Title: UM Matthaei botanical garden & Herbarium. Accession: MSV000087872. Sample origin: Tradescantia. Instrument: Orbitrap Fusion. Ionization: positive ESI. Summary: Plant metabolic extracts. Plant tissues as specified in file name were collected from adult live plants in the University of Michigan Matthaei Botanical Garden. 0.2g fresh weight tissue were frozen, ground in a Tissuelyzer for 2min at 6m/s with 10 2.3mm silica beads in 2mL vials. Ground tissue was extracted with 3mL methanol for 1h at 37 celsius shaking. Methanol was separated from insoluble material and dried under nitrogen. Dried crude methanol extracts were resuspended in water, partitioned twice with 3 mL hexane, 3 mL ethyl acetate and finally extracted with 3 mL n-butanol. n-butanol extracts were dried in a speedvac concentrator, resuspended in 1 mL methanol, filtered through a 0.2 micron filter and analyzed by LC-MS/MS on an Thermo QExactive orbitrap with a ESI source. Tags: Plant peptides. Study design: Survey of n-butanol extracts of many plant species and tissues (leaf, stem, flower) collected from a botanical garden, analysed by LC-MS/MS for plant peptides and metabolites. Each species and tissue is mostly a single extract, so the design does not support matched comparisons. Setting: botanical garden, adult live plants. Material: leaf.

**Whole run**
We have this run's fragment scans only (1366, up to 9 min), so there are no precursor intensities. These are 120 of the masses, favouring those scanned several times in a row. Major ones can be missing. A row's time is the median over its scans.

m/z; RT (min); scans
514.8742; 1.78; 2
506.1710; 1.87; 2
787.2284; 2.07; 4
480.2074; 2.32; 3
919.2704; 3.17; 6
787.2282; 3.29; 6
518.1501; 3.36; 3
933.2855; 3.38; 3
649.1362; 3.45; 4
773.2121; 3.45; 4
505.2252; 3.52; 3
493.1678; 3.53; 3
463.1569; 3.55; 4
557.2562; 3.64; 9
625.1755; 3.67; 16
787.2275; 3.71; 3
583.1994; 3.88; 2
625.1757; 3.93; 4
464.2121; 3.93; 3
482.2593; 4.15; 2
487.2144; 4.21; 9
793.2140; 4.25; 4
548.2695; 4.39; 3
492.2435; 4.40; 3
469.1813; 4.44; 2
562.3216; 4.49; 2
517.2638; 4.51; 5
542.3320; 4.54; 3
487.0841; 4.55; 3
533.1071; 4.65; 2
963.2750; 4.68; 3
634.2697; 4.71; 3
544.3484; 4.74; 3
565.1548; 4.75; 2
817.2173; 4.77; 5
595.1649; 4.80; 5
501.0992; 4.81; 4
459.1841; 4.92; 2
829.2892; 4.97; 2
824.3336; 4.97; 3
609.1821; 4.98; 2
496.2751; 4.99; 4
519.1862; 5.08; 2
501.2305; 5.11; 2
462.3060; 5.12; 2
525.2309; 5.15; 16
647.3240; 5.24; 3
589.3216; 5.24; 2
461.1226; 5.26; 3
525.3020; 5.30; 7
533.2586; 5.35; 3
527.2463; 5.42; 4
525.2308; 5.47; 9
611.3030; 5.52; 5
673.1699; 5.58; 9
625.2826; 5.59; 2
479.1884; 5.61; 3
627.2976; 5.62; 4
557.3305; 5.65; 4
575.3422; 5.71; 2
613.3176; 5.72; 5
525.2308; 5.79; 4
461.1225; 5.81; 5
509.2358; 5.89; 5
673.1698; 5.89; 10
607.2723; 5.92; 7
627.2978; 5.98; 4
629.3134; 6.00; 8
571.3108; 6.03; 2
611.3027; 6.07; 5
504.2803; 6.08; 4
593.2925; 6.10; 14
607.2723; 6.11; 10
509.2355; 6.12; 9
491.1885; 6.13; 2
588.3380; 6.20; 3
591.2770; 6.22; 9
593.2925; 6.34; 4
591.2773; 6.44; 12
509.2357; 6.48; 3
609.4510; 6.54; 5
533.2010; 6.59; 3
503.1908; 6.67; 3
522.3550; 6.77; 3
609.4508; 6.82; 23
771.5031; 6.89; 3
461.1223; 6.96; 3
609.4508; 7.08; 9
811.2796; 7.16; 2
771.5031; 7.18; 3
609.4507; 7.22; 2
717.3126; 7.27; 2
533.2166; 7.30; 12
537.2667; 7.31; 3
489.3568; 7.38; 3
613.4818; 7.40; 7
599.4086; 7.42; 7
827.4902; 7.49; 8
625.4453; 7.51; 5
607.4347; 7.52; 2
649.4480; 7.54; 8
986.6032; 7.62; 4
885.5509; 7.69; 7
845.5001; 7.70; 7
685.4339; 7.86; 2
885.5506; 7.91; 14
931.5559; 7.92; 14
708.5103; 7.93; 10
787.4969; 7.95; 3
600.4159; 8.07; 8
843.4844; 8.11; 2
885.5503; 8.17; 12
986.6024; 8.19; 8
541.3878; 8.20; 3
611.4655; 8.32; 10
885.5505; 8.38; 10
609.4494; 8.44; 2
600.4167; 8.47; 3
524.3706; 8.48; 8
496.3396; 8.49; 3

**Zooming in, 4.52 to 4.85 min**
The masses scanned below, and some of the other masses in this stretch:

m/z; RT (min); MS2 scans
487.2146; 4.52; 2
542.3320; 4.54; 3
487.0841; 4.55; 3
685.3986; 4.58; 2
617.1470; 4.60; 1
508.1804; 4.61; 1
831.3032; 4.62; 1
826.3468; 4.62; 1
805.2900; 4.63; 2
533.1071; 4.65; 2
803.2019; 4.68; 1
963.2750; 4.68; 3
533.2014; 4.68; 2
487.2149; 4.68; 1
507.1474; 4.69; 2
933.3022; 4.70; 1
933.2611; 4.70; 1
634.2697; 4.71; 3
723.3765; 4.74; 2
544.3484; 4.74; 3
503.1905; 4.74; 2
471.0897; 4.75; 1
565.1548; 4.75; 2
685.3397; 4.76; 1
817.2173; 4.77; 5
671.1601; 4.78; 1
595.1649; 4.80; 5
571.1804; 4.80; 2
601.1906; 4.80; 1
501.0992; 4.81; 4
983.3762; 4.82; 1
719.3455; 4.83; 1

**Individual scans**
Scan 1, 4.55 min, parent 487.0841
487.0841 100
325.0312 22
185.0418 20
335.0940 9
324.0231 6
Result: [M+Na]+ of C21H20O12; a weak lead is Hyperoside, O=c1c(OC2OC(CO)C(O)C(O)C2O)c(-c2ccc(O)c(O)c2)oc2cc(O)cc(O)c12 or something close to it.

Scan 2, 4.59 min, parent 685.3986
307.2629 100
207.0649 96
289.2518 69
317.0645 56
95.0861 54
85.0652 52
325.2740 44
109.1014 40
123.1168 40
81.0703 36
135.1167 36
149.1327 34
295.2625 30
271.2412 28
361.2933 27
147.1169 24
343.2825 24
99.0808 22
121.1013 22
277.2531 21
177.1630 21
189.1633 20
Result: Ion C32H61O15+, likely [M+H]+ of C32H60O15; structure open. Estimated probability 0.73.
Annotated peaks: 81.0703 = C6H9+; 85.0652 = C5H9O+; 95.0861 = C7H11+; 99.0808 = C6H11O+; 109.1014 = C8H13+; 121.1013 = C9H13+; 123.1168 = C9H15+; 135.1167 = C10H15+; 147.1169 = C11H15+; 149.1327 = C11H17+; 189.1633 = C14H21+; 207.0649 = C11H11O4+; 277.2531 = C19H33O+; 307.2629 = C20H35O2+; 325.2740 = C20H37O3+

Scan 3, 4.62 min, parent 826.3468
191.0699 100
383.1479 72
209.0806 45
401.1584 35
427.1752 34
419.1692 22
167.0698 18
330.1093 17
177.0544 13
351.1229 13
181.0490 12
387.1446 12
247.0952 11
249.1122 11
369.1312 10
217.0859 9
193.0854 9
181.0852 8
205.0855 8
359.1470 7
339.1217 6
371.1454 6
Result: Ion C39H56NO18+, likely [M+NH4]+ of C39H52O18; structure open. Estimated probability 0.93.
Annotated peaks: 167.0698 = C9H11O3+; 177.0544 = C10H9O3+; 181.0490 = C9H9O4+; 191.0699 = C11H11O3+; 193.0854 = C11H13O3+; 205.0855 = C12H13O3+; 209.0806 = C11H13O4+; 217.0859 = C13H13O3+; 249.1122 = C14H17O4+; 351.1229 = C21H19O5+; 387.1446 = C21H23O7+; 427.1752 = C24H27O7+

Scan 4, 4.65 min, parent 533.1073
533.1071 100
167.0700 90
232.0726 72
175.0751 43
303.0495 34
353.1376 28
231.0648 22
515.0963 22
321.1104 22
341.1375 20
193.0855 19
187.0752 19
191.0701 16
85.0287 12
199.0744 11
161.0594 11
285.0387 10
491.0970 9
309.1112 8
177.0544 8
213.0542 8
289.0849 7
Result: By mass alone: 85.0287 C4H5O2+. No formula scored well. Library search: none.

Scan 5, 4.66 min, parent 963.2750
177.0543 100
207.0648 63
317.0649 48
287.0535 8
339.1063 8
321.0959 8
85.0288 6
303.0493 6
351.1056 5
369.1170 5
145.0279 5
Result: Ion C44H51O24+, likely [M+H]+ of C44H50O24; structure open. Estimated probability 0.94. Likely class: Flavonoids.
Possible structures for C44H50O24 [M+H]+ (probability): COc1cc(C=CC(=O)OCC2OC(OC3C(Oc4c(-c5ccc(O)c(OC)c5)oc5cc(O)cc(O)c5c4=O)OC(COC4OC(C)C(O)C(O)C4O)C(O)C3O)C(O)C(O)C2O)ccc1O: 7%; COc1cc(C=CC(=O)OCC2OC(OC3C(Oc4c(-c5ccc(O)c(OC)c5)oc5cc(OC6OC(C)C(O)C(O)C6O)cc(O)c5c4=O)OC(CO)C(O)C3O)C(O)C(O)C2O)ccc1O: 5%; COc1cc(C=CC(=O)OCC2OC(Oc3cc(O)c4c(=O)c(OC5OC(COC6OC(C)C(O)C(O)C6O)C(O)C(O)C5O)c(-c5ccc(O)c(OC)c5)oc4c3)C(O)C(O)C2O)ccc1O (in silico): 4%; none of these: 84%
Annotated peaks: 85.0288 = C4H5O2+; 145.0279 = C9H5O2+; 177.0543 = C10H9O3+; 207.0648 = C11H11O4+

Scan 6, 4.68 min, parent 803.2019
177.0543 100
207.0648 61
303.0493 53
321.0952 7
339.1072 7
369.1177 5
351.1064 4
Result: Ion formula C37H39O20+; adduct and structure open. Estimated probability 0.99. Likely class: Flavonoids.
Annotated peaks: 177.0543 = C10H9O3+; 207.0648 = C11H11O4+; 339.1072 = C16H19O8+; 369.1177 = C17H21O9+

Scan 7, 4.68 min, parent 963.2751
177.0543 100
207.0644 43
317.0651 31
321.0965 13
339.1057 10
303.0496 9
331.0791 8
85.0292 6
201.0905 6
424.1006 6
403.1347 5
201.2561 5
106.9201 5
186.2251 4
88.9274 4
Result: Ion C44H51O24+, likely [M+H]+ of C44H50O24; structure open. Estimated probability 0.91. Likely class: Flavonoids.
Possible structures for C44H50O24 [M+H]+ (probability): COc1cc(C=CC(=O)OCC2OC(OC3C(Oc4c(-c5ccc(O)c(OC)c5)oc5cc(O)cc(O)c5c4=O)OC(COC4OC(C)C(O)C(O)C4O)C(O)C3O)C(O)C(O)C2O)ccc1O: 7%; COc1cc(C=CC(=O)OCC2OC(OC3C(Oc4c(-c5ccc(O)c(OC)c5)oc5cc(OC6OC(C)C(O)C(O)C6O)cc(O)c5c4=O)OC(CO)C(O)C3O)C(O)C(O)C2O)ccc1O: 5%; COc1cc(C=CC(=O)OCC2OC(Oc3cc(O)c4c(=O)c(OC5OC(COC6OC(C)C(O)C(O)C6O)C(O)C(O)C5O)c(-c5ccc(O)c(OC)c5)oc4c3)C(O)C(O)C2O)ccc1O (in silico): 4%; none of these: 84%
Annotated peaks: 85.0292 = C4H5O2+; 177.0543 = C10H9O3+; 201.0905 = C13H13O2+; 303.0496 = C15H11O7+; 403.1347 = C28H19O3+

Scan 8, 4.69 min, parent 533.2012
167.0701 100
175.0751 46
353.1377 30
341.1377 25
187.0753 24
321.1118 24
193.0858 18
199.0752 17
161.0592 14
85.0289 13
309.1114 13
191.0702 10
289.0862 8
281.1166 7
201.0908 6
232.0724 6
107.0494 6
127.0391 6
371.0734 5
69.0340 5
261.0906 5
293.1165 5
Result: [M+H-H2O]+ of C27H34O12; a weak lead is COc1cc(C2Oc3c(OC)cc(C=CCO)cc3C2COC2OC(CO)C(O)C(O)C2O)cc(OC)c1O or something close to it. Estimated probability 0.52. Likely class: 2-arylbenzofuran flavonoids.
Annotated peaks: 69.0340 = C4H5O+; 85.0289 = C4H5O2+; 107.0494 = C7H7O+; 127.0391 = C6H7O3+; 161.0592 = C10H9O2+; 167.0701 = C9H11O3+; 175.0751 = C11H11O2+; 187.0753 = C12H11O2+; 191.0702 = C11H11O3+; 193.0858 = C11H13O3+; 199.0752 = C13H11O2+; 201.0908 = C13H13O2+; 261.0906 = C18H13O2+; 289.0862 = C19H13O3+

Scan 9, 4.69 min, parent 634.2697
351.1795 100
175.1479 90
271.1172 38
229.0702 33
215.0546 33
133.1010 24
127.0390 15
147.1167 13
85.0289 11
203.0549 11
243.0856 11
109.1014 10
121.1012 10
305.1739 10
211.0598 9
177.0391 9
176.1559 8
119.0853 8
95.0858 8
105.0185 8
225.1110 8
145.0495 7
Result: Ion C28H44NO15+, likely [M+NH4]+ of C28H40O15; structure open. Estimated probability 0.77.
Annotated peaks: 85.0289 = C4H5O2+; 95.0858 = C7H11+; 105.0185 = C3H5O4+; 109.1014 = C8H13+; 119.0853 = C9H11+; 121.1012 = C9H13+; 127.0390 = C6H7O3+; 133.1010 = C10H13+; 145.0495 = C6H9O4+; 147.1167 = C11H15+; 175.1479 = C13H19+; 177.0391 = C6H9O6+; 203.0549 = C8H11O6+; 211.0598 = C10H11O5+; 215.0546 = C9H11O6+; 229.0702 = C10H13O6+

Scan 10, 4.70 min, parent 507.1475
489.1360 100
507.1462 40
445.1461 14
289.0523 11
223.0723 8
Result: Ion formula probably C24H27O12+. A better scan would help confirm this.

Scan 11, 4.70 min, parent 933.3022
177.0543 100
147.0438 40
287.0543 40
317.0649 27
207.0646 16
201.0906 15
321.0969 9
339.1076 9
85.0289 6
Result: Ion formula probably C44H53O22+. Estimated probability 0.60.
Annotated peaks: 85.0289 = C4H5O2+; 147.0438 = C9H7O2+; 177.0543 = C10H9O3+; 201.0906 = C13H13O2+; 207.0646 = C11H11O4+; 321.0969 = C16H17O7+; 339.1076 = C16H19O8+

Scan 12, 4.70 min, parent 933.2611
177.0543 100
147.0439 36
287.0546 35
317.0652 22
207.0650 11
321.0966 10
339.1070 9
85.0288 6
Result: Ion formula C43H49O23+; adduct and structure open. Estimated probability 0.98. Likely class: Flavonoids.
Annotated peaks: 85.0288 = C4H5O2+; 147.0439 = C9H7O2+; 177.0543 = C10H9O3+; 207.0650 = C11H11O4+; 321.0966 = C16H17O7+

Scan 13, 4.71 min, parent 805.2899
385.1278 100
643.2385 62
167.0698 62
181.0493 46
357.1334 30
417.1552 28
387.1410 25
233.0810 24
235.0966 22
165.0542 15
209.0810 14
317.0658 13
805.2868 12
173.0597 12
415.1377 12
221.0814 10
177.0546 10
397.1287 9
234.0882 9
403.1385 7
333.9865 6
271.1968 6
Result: Ion formula C39H49O18+; adduct and structure open. Estimated probability 0.94. Likely class: Lignan glycosides.
Annotated peaks: 165.0542 = C9H9O3+; 167.0698 = C9H11O3+; 173.0597 = C11H9O2+; 177.0546 = C10H9O3+; 181.0493 = C9H9O4+; 209.0810 = C11H13O4+; 221.0814 = C12H13O4+; 233.0810 = C13H13O4+; 235.0966 = C13H15O4+; 317.0658 = C16H13O7+; 357.1334 = C20H21O6+; 397.1287 = C22H21O7+; 403.1385 = C21H23O8+; 417.1552 = C22H25O8+; 643.2385 = C33H39O13+; 805.2868 = C39H49O18+ precursor

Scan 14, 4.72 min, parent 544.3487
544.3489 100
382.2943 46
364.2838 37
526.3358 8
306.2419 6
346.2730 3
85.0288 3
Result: By mass alone: 85.0288 C4H5O2+. No formula scored well. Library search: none.

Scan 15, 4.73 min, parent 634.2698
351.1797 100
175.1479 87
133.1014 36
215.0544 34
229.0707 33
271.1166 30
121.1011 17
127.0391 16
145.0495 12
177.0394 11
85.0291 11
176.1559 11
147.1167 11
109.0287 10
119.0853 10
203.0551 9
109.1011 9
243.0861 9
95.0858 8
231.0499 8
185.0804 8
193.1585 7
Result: Ion C28H44NO15+, likely [M+NH4]+ of C28H40O15; structure open. Estimated probability 0.77.
Annotated peaks: 85.0291 = C4H5O2+; 95.0858 = C7H11+; 109.0287 = C6H5O2+; 109.1011 = C8H13+; 119.0853 = C9H11+; 121.1011 = C9H13+; 127.0391 = C6H7O3+; 133.1014 = C10H13+; 145.0495 = C6H9O4+; 147.1167 = C11H15+; 175.1479 = C13H19+; 176.1559 = C13H20+•; 177.0394 = C6H9O6+; 185.0804 = C9H13O4+; 193.1585 = C13H21O+; 203.0551 = C8H11O6+; 229.0707 = C10H13O6+; 231.0499 = C9H11O7+; 243.0861 = C11H15O6+

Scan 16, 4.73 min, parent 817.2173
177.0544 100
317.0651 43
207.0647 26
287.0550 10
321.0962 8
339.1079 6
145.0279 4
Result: [M+H]+ of C38H40O20; a weak lead is COc1cc(C=CC(=O)OCC2OC(OC3C(Oc4c(-c5ccc(O)c(OC)c5)oc5cc(O)cc(O)c5c4=O)OC(CO)C(O)C3O)C(O)C(O)C2O)ccc1O or something close to it. Estimated probability 0.53. Likely class: Flavonoids.
Possible structures for C38H40O20 [M+H]+ (probability): COc1cc(C=CC(=O)OCC2OC(OC3C(Oc4c(-c5ccc(O)c(OC)c5)oc5cc(O)cc(O)c5c4=O)OC(CO)C(O)C3O)C(O)C(O)C2O)ccc1O: 17%; COc1cc(C=CC(=O)OCC2OC(Oc3c(-c4ccc(O)c(OC)c4)oc4cc(O)cc(O)c4c3=O)C(OC3OC(CO)C(O)C(O)C3O)C(O)C2O)ccc1O (in silico): 3%; COc1cc(C=CC(=O)OCC2OC(Oc3c(-c4ccc(O)c(OC)c4)oc4cc(OC5OC(CO)C(O)C(O)C5O)cc(O)c4c3=O)C(O)C(O)C2O)ccc1O (in silico): 3%; none of these: 77%
Annotated peaks: 145.0279 = C9H5O2+; 177.0544 = C10H9O3+; 207.0647 = C11H11O4+; 287.0550 = C15H11O6+; 339.1079 = C16H19O8+

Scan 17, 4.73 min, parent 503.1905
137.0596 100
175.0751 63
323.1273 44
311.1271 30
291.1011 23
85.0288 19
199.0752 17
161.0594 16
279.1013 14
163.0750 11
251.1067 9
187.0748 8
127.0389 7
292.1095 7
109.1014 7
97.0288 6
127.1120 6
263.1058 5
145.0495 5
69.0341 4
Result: Ion formula C26H31O10+; adduct and structure open. Estimated probability 1.00.
Annotated peaks: 69.0341 = C4H5O+; 85.0288 = C4H5O2+; 97.0288 = C5H5O2+; 109.1014 = C8H13+; 127.0389 = C6H7O3+; 127.1120 = C8H15O+; 137.0596 = C8H9O2+; 145.0495 = C6H9O4+; 161.0594 = C10H9O2+; 163.0750 = C10H11O2+; 175.0751 = C11H11O2+; 187.0748 = C12H11O2+; 199.0752 = C13H11O2+; 251.1067 = C17H15O2+; 279.1013 = C18H15O3+

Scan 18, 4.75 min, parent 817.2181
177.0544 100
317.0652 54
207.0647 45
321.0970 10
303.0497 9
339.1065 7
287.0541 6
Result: [M+H]+ of C38H40O20; a weak lead is COc1cc(C=CC(=O)OCC2OC(OC3C(Oc4c(-c5ccc(O)c(OC)c5)oc5cc(O)cc(O)c5c4=O)OC(CO)C(O)C3O)C(O)C(O)C2O)ccc1O or something close to it. Estimated probability 0.53. Likely class: Flavonoids.
Possible structures for C38H40O20 [M+H]+ (probability): COc1cc(C=CC(=O)OCC2OC(OC3C(Oc4c(-c5ccc(O)c(OC)c5)oc5cc(O)cc(O)c5c4=O)OC(CO)C(O)C3O)C(O)C(O)C2O)ccc1O: 17%; COc1cc(C=CC(=O)OCC2OC(Oc3c(-c4ccc(O)c(OC)c4)oc4cc(O)cc(O)c4c3=O)C(OC3OC(CO)C(O)C(O)C3O)C(O)C2O)ccc1O (in silico): 3%; COc1cc(C=CC(=O)OCC2OC(Oc3c(-c4ccc(O)c(OC)c4)oc4cc(OC5OC(CO)C(O)C(O)C5O)cc(O)c4c3=O)C(O)C(O)C2O)ccc1O (in silico): 3%; none of these: 77%
Annotated peaks: 177.0544 = C10H9O3+; 207.0647 = C11H11O4+; 303.0497 = C15H11O7+; 317.0652 = C16H13O7+; 321.0970 = C16H17O7+

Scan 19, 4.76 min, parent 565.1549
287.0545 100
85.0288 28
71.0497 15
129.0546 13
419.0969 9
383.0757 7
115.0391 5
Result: Ion formula C26H29O14+; adduct and structure open.

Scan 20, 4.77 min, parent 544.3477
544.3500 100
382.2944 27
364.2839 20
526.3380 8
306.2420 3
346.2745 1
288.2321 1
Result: Ion formula probably C28H50NO9+. This ion alone may not settle the call.

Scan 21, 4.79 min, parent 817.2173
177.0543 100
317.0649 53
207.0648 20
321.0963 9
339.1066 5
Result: [M+H]+ of C38H40O20; a weak lead is COc1cc(C=CC(=O)OCC2OC(OC3C(Oc4c(-c5ccc(O)c(OC)c5)oc5cc(O)cc(O)c5c4=O)OC(CO)C(O)C3O)C(O)C(O)C2O)ccc1O or something close to it. Estimated probability 0.53. Likely class: Flavonoids.
Possible structures for C38H40O20 [M+H]+ (probability): COc1cc(C=CC(=O)OCC2OC(OC3C(Oc4c(-c5ccc(O)c(OC)c5)oc5cc(O)cc(O)c5c4=O)OC(CO)C(O)C3O)C(O)C(O)C2O)ccc1O: 17%; COc1cc(C=CC(=O)OCC2OC(Oc3c(-c4ccc(O)c(OC)c4)oc4cc(O)cc(O)c4c3=O)C(OC3OC(CO)C(O)C(O)C3O)C(O)C2O)ccc1O (in silico): 3%; COc1cc(C=CC(=O)OCC2OC(Oc3c(-c4ccc(O)c(OC)c4)oc4cc(OC5OC(CO)C(O)C(O)C5O)cc(O)c4c3=O)C(O)C(O)C2O)ccc1O (in silico): 3%; none of these: 77%
Annotated peaks: 177.0543 = C10H9O3+; 207.0648 = C11H11O4+

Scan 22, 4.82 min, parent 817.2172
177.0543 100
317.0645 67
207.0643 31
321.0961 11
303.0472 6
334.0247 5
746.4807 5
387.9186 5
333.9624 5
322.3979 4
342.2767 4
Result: Ion formula C38H41O20+; adduct and structure open. A better scan would help confirm this.

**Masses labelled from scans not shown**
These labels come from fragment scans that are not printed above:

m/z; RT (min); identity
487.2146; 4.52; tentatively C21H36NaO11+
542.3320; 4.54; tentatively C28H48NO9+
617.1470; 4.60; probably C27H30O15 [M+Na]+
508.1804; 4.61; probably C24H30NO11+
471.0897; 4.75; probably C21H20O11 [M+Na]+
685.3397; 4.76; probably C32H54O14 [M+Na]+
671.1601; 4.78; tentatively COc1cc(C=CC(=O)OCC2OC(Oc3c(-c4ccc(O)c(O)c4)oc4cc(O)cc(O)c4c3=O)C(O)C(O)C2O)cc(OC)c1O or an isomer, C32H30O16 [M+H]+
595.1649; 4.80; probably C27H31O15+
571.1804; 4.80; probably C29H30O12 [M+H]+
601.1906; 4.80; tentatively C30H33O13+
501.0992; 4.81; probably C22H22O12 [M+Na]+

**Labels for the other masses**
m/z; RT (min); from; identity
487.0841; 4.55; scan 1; tentatively Hyperoside or an isomer, C21H20O12 [M+Na]+
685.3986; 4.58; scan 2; probably C32H60O15 [M+H]+
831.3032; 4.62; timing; probably [M+Na]+ of the molecule that gives 826.3468 (C39H52O18)
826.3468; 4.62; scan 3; probably C39H52O18 [M+NH4]+
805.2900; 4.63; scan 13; C39H49O18+
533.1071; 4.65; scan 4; unknown
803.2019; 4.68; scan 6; C37H39O20+
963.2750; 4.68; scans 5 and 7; probably C44H50O24 [M+H]+
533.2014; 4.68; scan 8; tentatively COc1cc(C2Oc3c(OC)cc(C=CCO)cc3C2COC2OC(CO)C(O)C(O)C2O)cc(OC)c1O or an isomer, C27H34O12 [M+H-H2O]+
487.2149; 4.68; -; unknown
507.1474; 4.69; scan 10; tentatively C24H27O12+
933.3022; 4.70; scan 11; tentatively C44H53O22+
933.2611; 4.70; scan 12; C43H49O23+
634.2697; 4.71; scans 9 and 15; probably C28H40O15 [M+NH4]+
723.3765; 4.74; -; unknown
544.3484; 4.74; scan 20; tentatively C28H50NO9+
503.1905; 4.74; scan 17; C26H31O10+
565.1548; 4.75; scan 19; probably C26H29O14+
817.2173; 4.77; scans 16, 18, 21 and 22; tentatively COc1cc(C=CC(=O)OCC2OC(OC3C(Oc4c(-c5ccc(O)c(OC)c5)oc5cc(O)cc(O)c5c4=O)OC(CO)C(O)C3O)C(O)C(O)C2O)ccc1O or an isomer, C38H40O20 [M+H]+
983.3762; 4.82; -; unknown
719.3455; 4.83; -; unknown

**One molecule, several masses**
- At 4.62 min, 2 masses probably come from one molecule, C39H52O18: 826.3468 [M+NH4]+ and 831.3032 [M+Na]+.